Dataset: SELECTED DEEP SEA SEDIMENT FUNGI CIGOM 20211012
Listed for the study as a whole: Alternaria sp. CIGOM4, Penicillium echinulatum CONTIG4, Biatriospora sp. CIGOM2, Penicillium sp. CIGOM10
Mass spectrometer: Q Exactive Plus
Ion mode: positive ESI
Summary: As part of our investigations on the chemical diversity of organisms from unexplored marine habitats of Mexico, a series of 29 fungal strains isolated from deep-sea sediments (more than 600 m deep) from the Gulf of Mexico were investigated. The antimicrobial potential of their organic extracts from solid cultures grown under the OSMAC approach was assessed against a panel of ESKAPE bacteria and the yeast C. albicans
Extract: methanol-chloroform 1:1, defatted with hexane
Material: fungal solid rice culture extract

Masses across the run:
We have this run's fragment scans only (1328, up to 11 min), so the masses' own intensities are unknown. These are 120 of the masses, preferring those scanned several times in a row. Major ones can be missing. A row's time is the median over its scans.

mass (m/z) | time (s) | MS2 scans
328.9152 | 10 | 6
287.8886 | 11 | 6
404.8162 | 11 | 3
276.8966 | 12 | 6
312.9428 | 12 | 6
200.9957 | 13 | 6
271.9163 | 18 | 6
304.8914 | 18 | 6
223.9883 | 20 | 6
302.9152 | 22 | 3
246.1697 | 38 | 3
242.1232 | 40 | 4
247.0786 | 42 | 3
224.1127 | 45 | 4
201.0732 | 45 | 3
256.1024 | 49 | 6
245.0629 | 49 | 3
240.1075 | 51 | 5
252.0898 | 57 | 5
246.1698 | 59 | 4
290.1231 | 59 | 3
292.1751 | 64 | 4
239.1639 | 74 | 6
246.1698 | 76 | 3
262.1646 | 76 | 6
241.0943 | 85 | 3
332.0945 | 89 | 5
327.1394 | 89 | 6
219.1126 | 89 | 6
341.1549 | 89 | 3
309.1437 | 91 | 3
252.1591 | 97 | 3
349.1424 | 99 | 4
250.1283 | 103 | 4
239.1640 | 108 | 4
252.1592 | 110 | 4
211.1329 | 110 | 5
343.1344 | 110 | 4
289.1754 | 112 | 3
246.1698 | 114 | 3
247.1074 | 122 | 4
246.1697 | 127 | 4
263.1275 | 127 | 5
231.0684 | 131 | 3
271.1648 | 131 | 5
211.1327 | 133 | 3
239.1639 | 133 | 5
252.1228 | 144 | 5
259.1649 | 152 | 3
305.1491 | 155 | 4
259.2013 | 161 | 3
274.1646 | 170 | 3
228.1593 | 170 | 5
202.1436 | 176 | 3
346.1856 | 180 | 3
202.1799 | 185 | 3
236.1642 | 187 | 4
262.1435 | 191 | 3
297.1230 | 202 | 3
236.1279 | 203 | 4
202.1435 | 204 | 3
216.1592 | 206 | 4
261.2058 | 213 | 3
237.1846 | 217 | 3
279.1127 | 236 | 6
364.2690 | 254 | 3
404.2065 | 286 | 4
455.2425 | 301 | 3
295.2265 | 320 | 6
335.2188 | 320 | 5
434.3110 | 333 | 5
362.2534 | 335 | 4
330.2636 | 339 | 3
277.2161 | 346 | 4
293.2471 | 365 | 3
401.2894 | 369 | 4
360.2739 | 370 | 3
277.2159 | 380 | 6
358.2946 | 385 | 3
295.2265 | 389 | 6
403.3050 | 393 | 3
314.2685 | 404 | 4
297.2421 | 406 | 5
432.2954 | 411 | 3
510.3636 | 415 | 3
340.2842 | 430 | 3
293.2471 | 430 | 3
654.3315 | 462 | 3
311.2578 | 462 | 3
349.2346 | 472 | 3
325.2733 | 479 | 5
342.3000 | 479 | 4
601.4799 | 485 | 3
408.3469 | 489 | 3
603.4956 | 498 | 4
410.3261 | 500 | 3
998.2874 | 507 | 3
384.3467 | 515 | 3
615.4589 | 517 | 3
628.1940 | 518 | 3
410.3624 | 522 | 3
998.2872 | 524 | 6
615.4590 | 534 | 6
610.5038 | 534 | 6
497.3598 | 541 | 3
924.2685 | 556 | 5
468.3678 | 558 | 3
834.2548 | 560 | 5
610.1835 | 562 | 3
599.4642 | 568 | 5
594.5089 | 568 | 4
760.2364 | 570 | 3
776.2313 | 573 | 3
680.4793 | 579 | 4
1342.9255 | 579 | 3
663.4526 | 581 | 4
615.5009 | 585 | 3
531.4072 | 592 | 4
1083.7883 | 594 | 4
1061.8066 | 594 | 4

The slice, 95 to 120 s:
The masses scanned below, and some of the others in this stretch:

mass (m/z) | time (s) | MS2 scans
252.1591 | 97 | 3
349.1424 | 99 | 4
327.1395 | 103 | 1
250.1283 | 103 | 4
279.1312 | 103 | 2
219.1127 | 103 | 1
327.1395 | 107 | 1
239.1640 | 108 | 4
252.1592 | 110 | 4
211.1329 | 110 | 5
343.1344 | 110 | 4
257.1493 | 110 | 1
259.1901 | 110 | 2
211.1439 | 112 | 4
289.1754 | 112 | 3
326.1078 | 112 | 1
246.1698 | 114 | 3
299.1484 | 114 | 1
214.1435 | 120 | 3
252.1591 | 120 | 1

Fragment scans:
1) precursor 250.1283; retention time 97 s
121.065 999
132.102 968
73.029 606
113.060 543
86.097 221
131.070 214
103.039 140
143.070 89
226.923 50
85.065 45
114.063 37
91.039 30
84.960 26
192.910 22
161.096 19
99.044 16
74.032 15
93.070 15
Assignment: Ion formula C10H20NO6+; adduct and structure open. Estimated probability 0.96.
Peak formulas, by exact mass: 143.070 C7H11O3+ | 131.070 C6H11O3+ | 121.065 C8H9O+ | 113.060 C6H9O2+ | 103.039 C4H7O3+ | 85.065 C5H9O+ | 73.029 C3H5O2+

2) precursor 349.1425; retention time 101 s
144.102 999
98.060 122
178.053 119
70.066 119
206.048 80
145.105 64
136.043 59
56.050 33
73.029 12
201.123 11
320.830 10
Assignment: Ion C14H25N2O6S+, likely [M+H]+ of C14H24N2O6S; structure open. Estimated probability 0.95. Class: Carboxylic acids and derivatives.
Peak formulas, by exact mass: 206.048 C7H12NO4S+ | 178.053 C6H12NO3S+ | 144.102 C7H14NO2+ | 136.043 C4H10NO2S+ | 98.060 C5H8NO+ | 70.066 C4H8N+

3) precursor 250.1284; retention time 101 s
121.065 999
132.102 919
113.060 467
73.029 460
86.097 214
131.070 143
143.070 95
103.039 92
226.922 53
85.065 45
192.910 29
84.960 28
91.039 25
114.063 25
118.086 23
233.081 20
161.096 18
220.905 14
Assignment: Ion formula C10H20NO6+; adduct and structure open. Estimated probability 0.96.
Peak formulas, by exact mass: 143.070 C7H11O3+ | 131.070 C6H11O3+ | 121.065 C8H9O+ | 113.060 C6H9O2+ | 103.039 C4H7O3+ | 85.065 C5H9O+ | 73.029 C3H5O2+

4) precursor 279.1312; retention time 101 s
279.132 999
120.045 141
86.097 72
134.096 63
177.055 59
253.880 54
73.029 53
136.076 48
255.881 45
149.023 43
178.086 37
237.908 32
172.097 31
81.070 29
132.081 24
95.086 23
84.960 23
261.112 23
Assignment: Ion formula C12H20N2NaO4+; adduct and structure open. This ion alone may not settle the call. Estimated probability 0.93.
Peak formulas, by exact mass: 279.132 precursor | 178.086 C10H12NO2+ | 177.055 C10H9O3+ | 172.097 C8H14NO3+ | 149.023 C8H5O3+ | 136.076 C8H10NO+ | 134.096 C9H12N+ | 132.081 C9H10N+ | 120.045 C7H6NO+ | 95.086 C7H11+ | 86.097 C5H12N+ | 81.070 C6H9+ | 73.029 C3H5O2+

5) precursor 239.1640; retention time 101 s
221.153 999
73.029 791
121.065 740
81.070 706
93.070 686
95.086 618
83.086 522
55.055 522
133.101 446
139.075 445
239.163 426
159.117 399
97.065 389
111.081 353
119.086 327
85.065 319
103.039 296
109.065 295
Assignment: Ion formula C14H23O3+; adduct and structure open. Estimated probability 0.99.
Peak formulas, by exact mass: 239.163 precursor | 221.153 C14H21O2+ | 159.117 C12H15+ | 139.075 C8H11O2+ | 133.101 C10H13+ | 121.065 C8H9O+ | 119.086 C9H11+ | 111.081 C7H11O+ | 109.065 C7H9O+ | 103.039 C4H7O3+ | 97.065 C6H9O+ | 95.086 C7H11+ | 93.070 C7H9+ | 85.065 C5H9O+ | 83.086 C6H11+ | 81.070 C6H9+ | 73.029 C3H5O2+ | 55.055 C4H7+

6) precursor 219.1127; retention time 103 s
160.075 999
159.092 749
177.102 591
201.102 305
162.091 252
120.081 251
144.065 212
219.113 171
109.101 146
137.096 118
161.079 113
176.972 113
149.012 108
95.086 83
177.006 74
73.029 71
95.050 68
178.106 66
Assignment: Ion C12H15N2O2+, likely [M+H]+ of C12H14N2O2; structure open. Estimated probability 0.92. Class: Indoles and derivatives.
Peak formulas, by exact mass: 219.113 precursor | 201.102 C12H13N2O+ | 177.102 C10H13N2O+ | 162.091 C10H12NO+ | 160.075 C10H10NO+ | 159.092 C10H11N2+ | 137.096 C9H13O+ | 120.081 C8H10N+ | 109.101 C8H13+ | 95.086 C7H11+ | 95.050 C6H7O+ | 73.029 C3H5O2+
Structure candidates for C12H14N2O2 [M+H]+, most likely first: N-Acetylserotonin, CC(=O)NCCc1c[nH]c2ccc(O)cc12, p=0.21 | CC(=O)N1c2ccccc2C2(O)CCNC12, p=0.05 | N-[2-(2-oxo-1,3-dihydroindol-3-yl)ethyl]acetamide, CC(=O)NCCC1C(=O)Nc2ccccc21, p=0.05 | 3a-acetoxyl-1,2,3,3a,8,8a-hexahydropyrrolo-[2,3-b]indol, CC(=O)OC12CCNC1Nc1ccccc12, p=0.04 | not listed, p=0.65

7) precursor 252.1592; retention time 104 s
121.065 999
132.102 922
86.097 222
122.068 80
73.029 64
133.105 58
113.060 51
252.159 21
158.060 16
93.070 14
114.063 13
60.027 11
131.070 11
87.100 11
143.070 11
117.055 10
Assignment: Ion C14H22NO3+, likely [M+H]+ of C14H21NO3; structure open. Estimated probability 0.99. Class: Carboxylic acids and derivatives.
Peak formulas, by exact mass: 252.159 precursor | 132.102 C6H14NO2+ | 121.065 C8H9O+ | 113.060 C6H9O2+ | 86.097 C5H12N+ | 73.029 C3H5O2+

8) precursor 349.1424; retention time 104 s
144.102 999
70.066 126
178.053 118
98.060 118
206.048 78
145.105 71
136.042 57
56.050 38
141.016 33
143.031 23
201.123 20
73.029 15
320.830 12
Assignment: Ion C14H25N2O6S+, likely [M+H]+ of C14H24N2O6S; structure open. Estimated probability 0.95. Class: Carboxylic acids and derivatives.
Peak formulas, by exact mass: 206.048 C7H12NO4S+ | 144.102 C7H14NO2+ | 136.042 C4H10NO2S+ | 98.060 C5H8NO+ | 70.066 C4H8N+

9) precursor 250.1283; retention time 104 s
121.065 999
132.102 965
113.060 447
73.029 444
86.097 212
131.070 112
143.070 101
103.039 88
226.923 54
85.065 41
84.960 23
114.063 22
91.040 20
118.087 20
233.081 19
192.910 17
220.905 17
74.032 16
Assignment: Ion formula C10H20NO6+; adduct and structure open. Estimated probability 0.96.
Peak formulas, by exact mass: 143.070 C7H11O3+ | 131.070 C6H11O3+ | 121.065 C8H9O+ | 113.060 C6H9O2+ | 103.039 C4H7O3+ | 85.065 C5H9O+ | 73.029 C3H5O2+

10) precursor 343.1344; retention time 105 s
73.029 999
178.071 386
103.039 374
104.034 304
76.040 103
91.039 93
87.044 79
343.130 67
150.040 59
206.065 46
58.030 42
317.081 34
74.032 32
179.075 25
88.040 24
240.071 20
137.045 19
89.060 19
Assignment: By mass alone: 104.034 C3H6NO3+, 103.039 C4H7O3+, 91.039 C3H7O3+, 87.044 C4H7O2+, 76.040 C2H6NO2+.

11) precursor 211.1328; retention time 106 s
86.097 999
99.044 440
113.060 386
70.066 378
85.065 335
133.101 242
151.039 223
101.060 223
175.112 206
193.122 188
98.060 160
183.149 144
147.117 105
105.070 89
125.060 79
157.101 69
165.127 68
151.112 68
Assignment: Precursor loses H2O to 193.122, 2 H2O to 175.112, CH2O2 + H2O to 147.117. By mass alone: 151.112 C10H15O+, 147.117 C11H15+, 133.101 C10H13+, 125.060 C7H9O2+, 113.060 C6H9O2+, 105.070 C8H9+, 101.060 C5H9O2+, 99.044 C5H7O2+, 86.097 C5H12N+, 85.065 C5H9O+. Often a marker: 86.097 (leucine or isoleucine immonium); isomers are possible.

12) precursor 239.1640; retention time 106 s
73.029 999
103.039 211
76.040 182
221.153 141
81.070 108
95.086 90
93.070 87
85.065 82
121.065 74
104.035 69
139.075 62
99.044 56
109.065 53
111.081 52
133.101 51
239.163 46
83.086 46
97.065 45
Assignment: Ion formula C14H23O3+; adduct and structure open. Estimated probability 0.99.
Peak formulas, by exact mass: 239.163 precursor | 221.153 C14H21O2+ | 139.075 C8H11O2+ | 133.101 C10H13+ | 121.065 C8H9O+ | 111.081 C7H11O+ | 109.065 C7H9O+ | 103.039 C4H7O3+ | 99.044 C5H7O2+ | 97.065 C6H9O+ | 95.086 C7H11+ | 93.070 C7H9+ | 85.065 C5H9O+ | 83.086 C6H11+ | 81.070 C6H9+ | 73.029 C3H5O2+

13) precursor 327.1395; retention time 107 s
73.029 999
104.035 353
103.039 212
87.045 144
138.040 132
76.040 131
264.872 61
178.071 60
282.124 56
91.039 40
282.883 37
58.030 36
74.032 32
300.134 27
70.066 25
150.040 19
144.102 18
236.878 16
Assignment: By mass alone: 104.035 C3H6NO3+, 103.039 C4H7O3+, 87.045 C4H7O2+.

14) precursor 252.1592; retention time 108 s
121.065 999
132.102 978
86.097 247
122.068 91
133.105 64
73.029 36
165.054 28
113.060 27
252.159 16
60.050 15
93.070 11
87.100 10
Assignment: Ion C14H22NO3+, likely [M+H]+ of C14H21NO3; structure open. Estimated probability 0.99. Class: Carboxylic acids and derivatives.
Peak formulas, by exact mass: 252.159 precursor | 132.102 C6H14NO2+ | 121.065 C8H9O+ | 86.097 C5H12N+

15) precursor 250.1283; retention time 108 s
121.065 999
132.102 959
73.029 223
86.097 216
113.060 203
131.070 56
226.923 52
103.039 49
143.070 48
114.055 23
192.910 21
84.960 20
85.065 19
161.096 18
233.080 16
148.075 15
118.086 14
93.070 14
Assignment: Ion formula C10H20NO6+; adduct and structure open. Estimated probability 0.96.
Peak formulas, by exact mass: 143.070 C7H11O3+ | 131.070 C6H11O3+ | 121.065 C8H9O+ | 113.060 C6H9O2+ | 103.039 C4H7O3+ | 73.029 C3H5O2+

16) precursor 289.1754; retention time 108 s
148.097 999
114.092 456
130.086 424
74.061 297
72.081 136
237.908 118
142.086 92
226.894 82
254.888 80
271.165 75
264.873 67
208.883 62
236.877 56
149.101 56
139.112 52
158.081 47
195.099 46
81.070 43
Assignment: Ion C13H25N2O5+, likely [M+H]+ of C13H24N2O5; structure open. Estimated probability 1.00. Class: Carboxylic acids and derivatives.
Peak formulas, by exact mass: 158.081 C7H12NO3+ | 148.097 C6H14NO3+ | 142.086 C7H12NO2+ | 139.112 C9H15O+ | 130.086 C6H12NO2+ | 114.092 C6H12NO+ | 81.070 C6H9+ | 74.061 C3H8NO+ | 72.081 C4H10N+

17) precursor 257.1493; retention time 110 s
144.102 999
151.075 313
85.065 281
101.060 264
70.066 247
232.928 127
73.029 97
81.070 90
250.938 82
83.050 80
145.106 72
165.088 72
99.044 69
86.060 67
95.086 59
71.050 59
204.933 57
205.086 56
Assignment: Ion formula probably C12H21N2O4+. Estimated probability 0.55. Class: Carboxylic acids and derivatives.
Peak formulas, by exact mass: 151.075 C9H11O2+ | 144.102 C7H14NO2+ | 101.060 C5H9O2+ | 99.044 C5H7O2+ | 95.086 C7H11+ | 86.060 C4H8NO+ | 85.065 C5H9O+ | 83.050 C5H7O+ | 81.070 C6H9+ | 73.029 C3H5O2+ | 71.050 C4H7O+ | 70.066 C4H8N+

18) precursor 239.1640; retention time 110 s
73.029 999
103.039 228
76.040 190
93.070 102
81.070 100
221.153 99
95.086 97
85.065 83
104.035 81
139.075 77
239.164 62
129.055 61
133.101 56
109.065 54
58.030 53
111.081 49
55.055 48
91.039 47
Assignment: Ion formula C14H23O3+; adduct and structure open. Estimated probability 0.99.
Peak formulas, by exact mass: 239.164 precursor | 221.153 C14H21O2+ | 139.075 C8H11O2+ | 133.101 C10H13+ | 129.055 C6H9O3+ | 111.081 C7H11O+ | 109.065 C7H9O+ | 103.039 C4H7O3+ | 95.086 C7H11+ | 93.070 C7H9+ | 91.039 C3H7O3+ | 85.065 C5H9O+ | 81.070 C6H9+ | 73.029 C3H5O2+ | 55.055 C4H7+

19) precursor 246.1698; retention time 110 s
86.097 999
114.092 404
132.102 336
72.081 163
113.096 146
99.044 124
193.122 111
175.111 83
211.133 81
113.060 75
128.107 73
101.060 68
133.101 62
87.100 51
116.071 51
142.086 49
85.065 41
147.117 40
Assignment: Ion formula C12H24NO4+; adduct and structure open. Estimated probability 0.99. Class: Carboxylic acids and derivatives.
Peak formulas, by exact mass: 211.133 C12H19O3+ | 193.122 C12H17O2+ | 175.111 C12H15O+ | 147.117 C11H15+ | 142.086 C7H12NO2+ | 133.101 C10H13+ | 132.102 C6H14NO2+ | 128.107 C7H14NO+ | 116.071 C5H10NO2+ | 114.092 C6H12NO+ | 113.096 C7H13O+ | 113.060 C6H9O2+ | 101.060 C5H9O2+ | 99.044 C5H7O2+ | 86.097 C5H12N+ | 85.065 C5H9O+ | 72.081 C4H10N+

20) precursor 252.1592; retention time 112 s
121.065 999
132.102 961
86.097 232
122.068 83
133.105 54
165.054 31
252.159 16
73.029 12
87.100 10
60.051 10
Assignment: Ion C14H22NO3+, likely [M+H]+ of C14H21NO3; structure open. Estimated probability 0.99. Class: Carboxylic acids and derivatives.
Peak formulas, by exact mass: 252.159 precursor | 132.102 C6H14NO2+ | 121.065 C8H9O+ | 86.097 C5H12N+

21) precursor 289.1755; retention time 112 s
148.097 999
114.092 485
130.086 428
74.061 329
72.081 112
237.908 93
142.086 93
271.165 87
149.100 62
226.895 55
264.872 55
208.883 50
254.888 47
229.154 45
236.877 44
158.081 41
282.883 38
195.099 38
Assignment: Ion C13H25N2O5+, likely [M+H]+ of C13H24N2O5; structure open. Estimated probability 1.00. Class: Carboxylic acids and derivatives.
Peak formulas, by exact mass: 271.165 C13H23N2O4+ | 158.081 C7H12NO3+ | 148.097 C6H14NO3+ | 142.086 C7H12NO2+ | 130.086 C6H12NO2+ | 114.092 C6H12NO+ | 74.061 C3H8NO+ | 72.081 C4H10N+

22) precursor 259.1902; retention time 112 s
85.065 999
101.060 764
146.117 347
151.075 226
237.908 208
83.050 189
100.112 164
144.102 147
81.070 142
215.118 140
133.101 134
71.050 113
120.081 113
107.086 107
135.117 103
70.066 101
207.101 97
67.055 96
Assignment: By mass alone: 120.081 C8H10N+, 101.060 C5H9O2+, 100.112 C6H14N+, 85.065 C5H9O+, 83.050 C5H7O+, 81.070 C6H9+.

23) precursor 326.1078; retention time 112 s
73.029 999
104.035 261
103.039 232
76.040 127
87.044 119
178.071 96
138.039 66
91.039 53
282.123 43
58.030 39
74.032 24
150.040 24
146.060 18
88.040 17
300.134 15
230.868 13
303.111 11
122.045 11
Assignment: By mass alone: 104.035 C3H6NO3+, 103.039 C4H7O3+, 91.039 C3H7O3+, 87.044 C4H7O2+.

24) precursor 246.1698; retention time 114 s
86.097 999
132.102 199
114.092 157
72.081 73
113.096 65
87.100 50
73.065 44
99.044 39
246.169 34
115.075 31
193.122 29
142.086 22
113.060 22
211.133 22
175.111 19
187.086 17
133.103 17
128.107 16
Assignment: Ion formula C12H24NO4+; adduct and structure open. Estimated probability 1.00. Class: Carboxylic acids and derivatives.
Peak formulas, by exact mass: 246.169 precursor | 132.102 C6H14NO2+ | 114.092 C6H12NO+ | 113.096 C7H13O+ | 86.097 C5H12N+ | 73.065 C4H9O+ | 72.081 C4H10N+

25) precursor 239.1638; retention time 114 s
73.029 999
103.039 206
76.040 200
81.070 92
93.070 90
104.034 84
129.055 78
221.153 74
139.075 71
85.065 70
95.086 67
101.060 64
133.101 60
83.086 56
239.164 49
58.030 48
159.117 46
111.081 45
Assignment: Ion formula C14H23O3+; adduct and structure open. Estimated probability 0.99.
Peak formulas, by exact mass: 239.164 precursor | 221.153 C14H21O2+ | 159.117 C12H15+ | 139.075 C8H11O2+ | 133.101 C10H13+ | 129.055 C6H9O3+ | 111.081 C7H11O+ | 103.039 C4H7O3+ | 101.060 C5H9O2+ | 95.086 C7H11+ | 93.070 C7H9+ | 85.065 C5H9O+ | 83.086 C6H11+ | 81.070 C6H9+ | 73.029 C3H5O2+

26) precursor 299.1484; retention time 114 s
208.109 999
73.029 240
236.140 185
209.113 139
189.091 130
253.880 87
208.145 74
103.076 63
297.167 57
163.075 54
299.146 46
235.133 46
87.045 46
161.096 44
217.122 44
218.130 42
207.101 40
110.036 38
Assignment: Ion formula probably C15H23O6+. Estimated probability 0.68.
Peak formulas, by exact mass: 299.146 precursor | 236.140 C14H20O3+• | 235.133 C14H19O3+ | 217.122 C14H17O2+ | 208.109 C12H16O3+• | 189.091 C12H13O2+ | 163.075 C10H11O2+ | 161.096 C11H13O+ | 103.076 C5H11O2+ | 87.045 C4H7O2+ | 73.029 C3H5O2+

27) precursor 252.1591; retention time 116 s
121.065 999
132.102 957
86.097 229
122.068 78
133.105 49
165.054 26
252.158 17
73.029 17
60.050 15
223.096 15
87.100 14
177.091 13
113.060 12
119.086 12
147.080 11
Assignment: Ion C14H22NO3+, likely [M+H]+ of C14H21NO3; structure open. Estimated probability 0.99. Class: Carboxylic acids and derivatives.
Peak formulas, by exact mass: 252.158 precursor | 132.102 C6H14NO2+ | 121.065 C8H9O+ | 86.097 C5H12N+

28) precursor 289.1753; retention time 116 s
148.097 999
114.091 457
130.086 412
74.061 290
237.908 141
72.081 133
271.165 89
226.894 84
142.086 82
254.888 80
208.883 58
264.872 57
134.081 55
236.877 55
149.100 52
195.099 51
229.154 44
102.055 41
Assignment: Ion C13H25N2O5+, likely [M+H]+ of C13H24N2O5; structure open. Estimated probability 1.00. Class: Carboxylic acids and derivatives.
Peak formulas, by exact mass: 271.165 C13H23N2O4+ | 229.154 C11H21N2O3+ | 195.099 C6H15N2O5+ | 148.097 C6H14NO3+ | 142.086 C7H12NO2+ | 134.081 C5H12NO3+ | 130.086 C6H12NO2+ | 114.091 C6H12NO+ | 102.055 C4H8NO2+ | 74.061 C3H8NO+ | 72.081 C4H10N+

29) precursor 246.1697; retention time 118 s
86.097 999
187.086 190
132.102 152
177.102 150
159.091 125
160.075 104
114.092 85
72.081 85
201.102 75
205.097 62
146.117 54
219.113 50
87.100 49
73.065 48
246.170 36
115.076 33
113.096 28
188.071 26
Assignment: Ion formula C12H24NO4+; adduct and structure open. Estimated probability 0.99. Class: Carboxylic acids and derivatives.
Peak formulas, by exact mass: 246.170 precursor | 146.117 C7H16NO2+ | 132.102 C6H14NO2+ | 114.092 C6H12NO+ | 86.097 C5H12N+ | 73.065 C4H9O+ | 72.081 C4H10N+

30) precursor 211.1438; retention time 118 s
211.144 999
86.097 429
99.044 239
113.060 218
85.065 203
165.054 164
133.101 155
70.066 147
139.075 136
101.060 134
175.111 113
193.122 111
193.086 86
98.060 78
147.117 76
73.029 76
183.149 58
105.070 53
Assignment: Tentatively Cyclo(proline-leucine), CC(C)CC1NC(=O)C2CCCN2C1=O or a related isomer (C11H18N2O2, [M+H]+). Estimated probability 0.52. Class: Carboxylic acids and derivatives.
Peak formulas, by exact mass: 211.144 precursor | 183.149 C10H19N2O+ | 139.075 C8H11O2+ | 133.101 C10H13+ | 113.060 C6H9O2+ | 105.070 C8H9+ | 101.060 C5H9O2+ | 99.044 C5H7O2+ | 98.060 C5H8NO+ | 86.097 C5H12N+ | 85.065 C5H9O+ | 73.029 C3H5O2+ | 70.066 C4H8N+

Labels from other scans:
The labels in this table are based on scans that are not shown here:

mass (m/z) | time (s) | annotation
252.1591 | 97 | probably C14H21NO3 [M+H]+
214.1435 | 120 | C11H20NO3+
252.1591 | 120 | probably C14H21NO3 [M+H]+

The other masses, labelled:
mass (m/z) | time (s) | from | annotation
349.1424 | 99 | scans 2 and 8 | probably C14H24N2O6S [M+H]+
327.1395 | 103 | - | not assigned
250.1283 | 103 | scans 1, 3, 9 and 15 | C10H20NO6+
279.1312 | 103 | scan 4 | probably C12H20N2NaO4+
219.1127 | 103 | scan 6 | probably C12H14N2O2 [M+H]+
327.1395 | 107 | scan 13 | not assigned
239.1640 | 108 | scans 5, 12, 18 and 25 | C14H23O3+
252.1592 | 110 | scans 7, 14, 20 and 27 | probably C14H21NO3 [M+H]+
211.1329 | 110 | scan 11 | not assigned
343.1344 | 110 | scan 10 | not assigned
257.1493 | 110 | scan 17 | tentatively C12H21N2O4+
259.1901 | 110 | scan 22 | not assigned
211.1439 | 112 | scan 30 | tentatively Cyclo(proline-leucine) or an isomer, C11H18N2O2 [M+H]+
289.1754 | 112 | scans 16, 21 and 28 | probably C13H24N2O5 [M+H]+
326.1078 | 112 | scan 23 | not assigned
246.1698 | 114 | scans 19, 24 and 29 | C12H24NO4+
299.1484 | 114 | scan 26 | tentatively C15H23O6+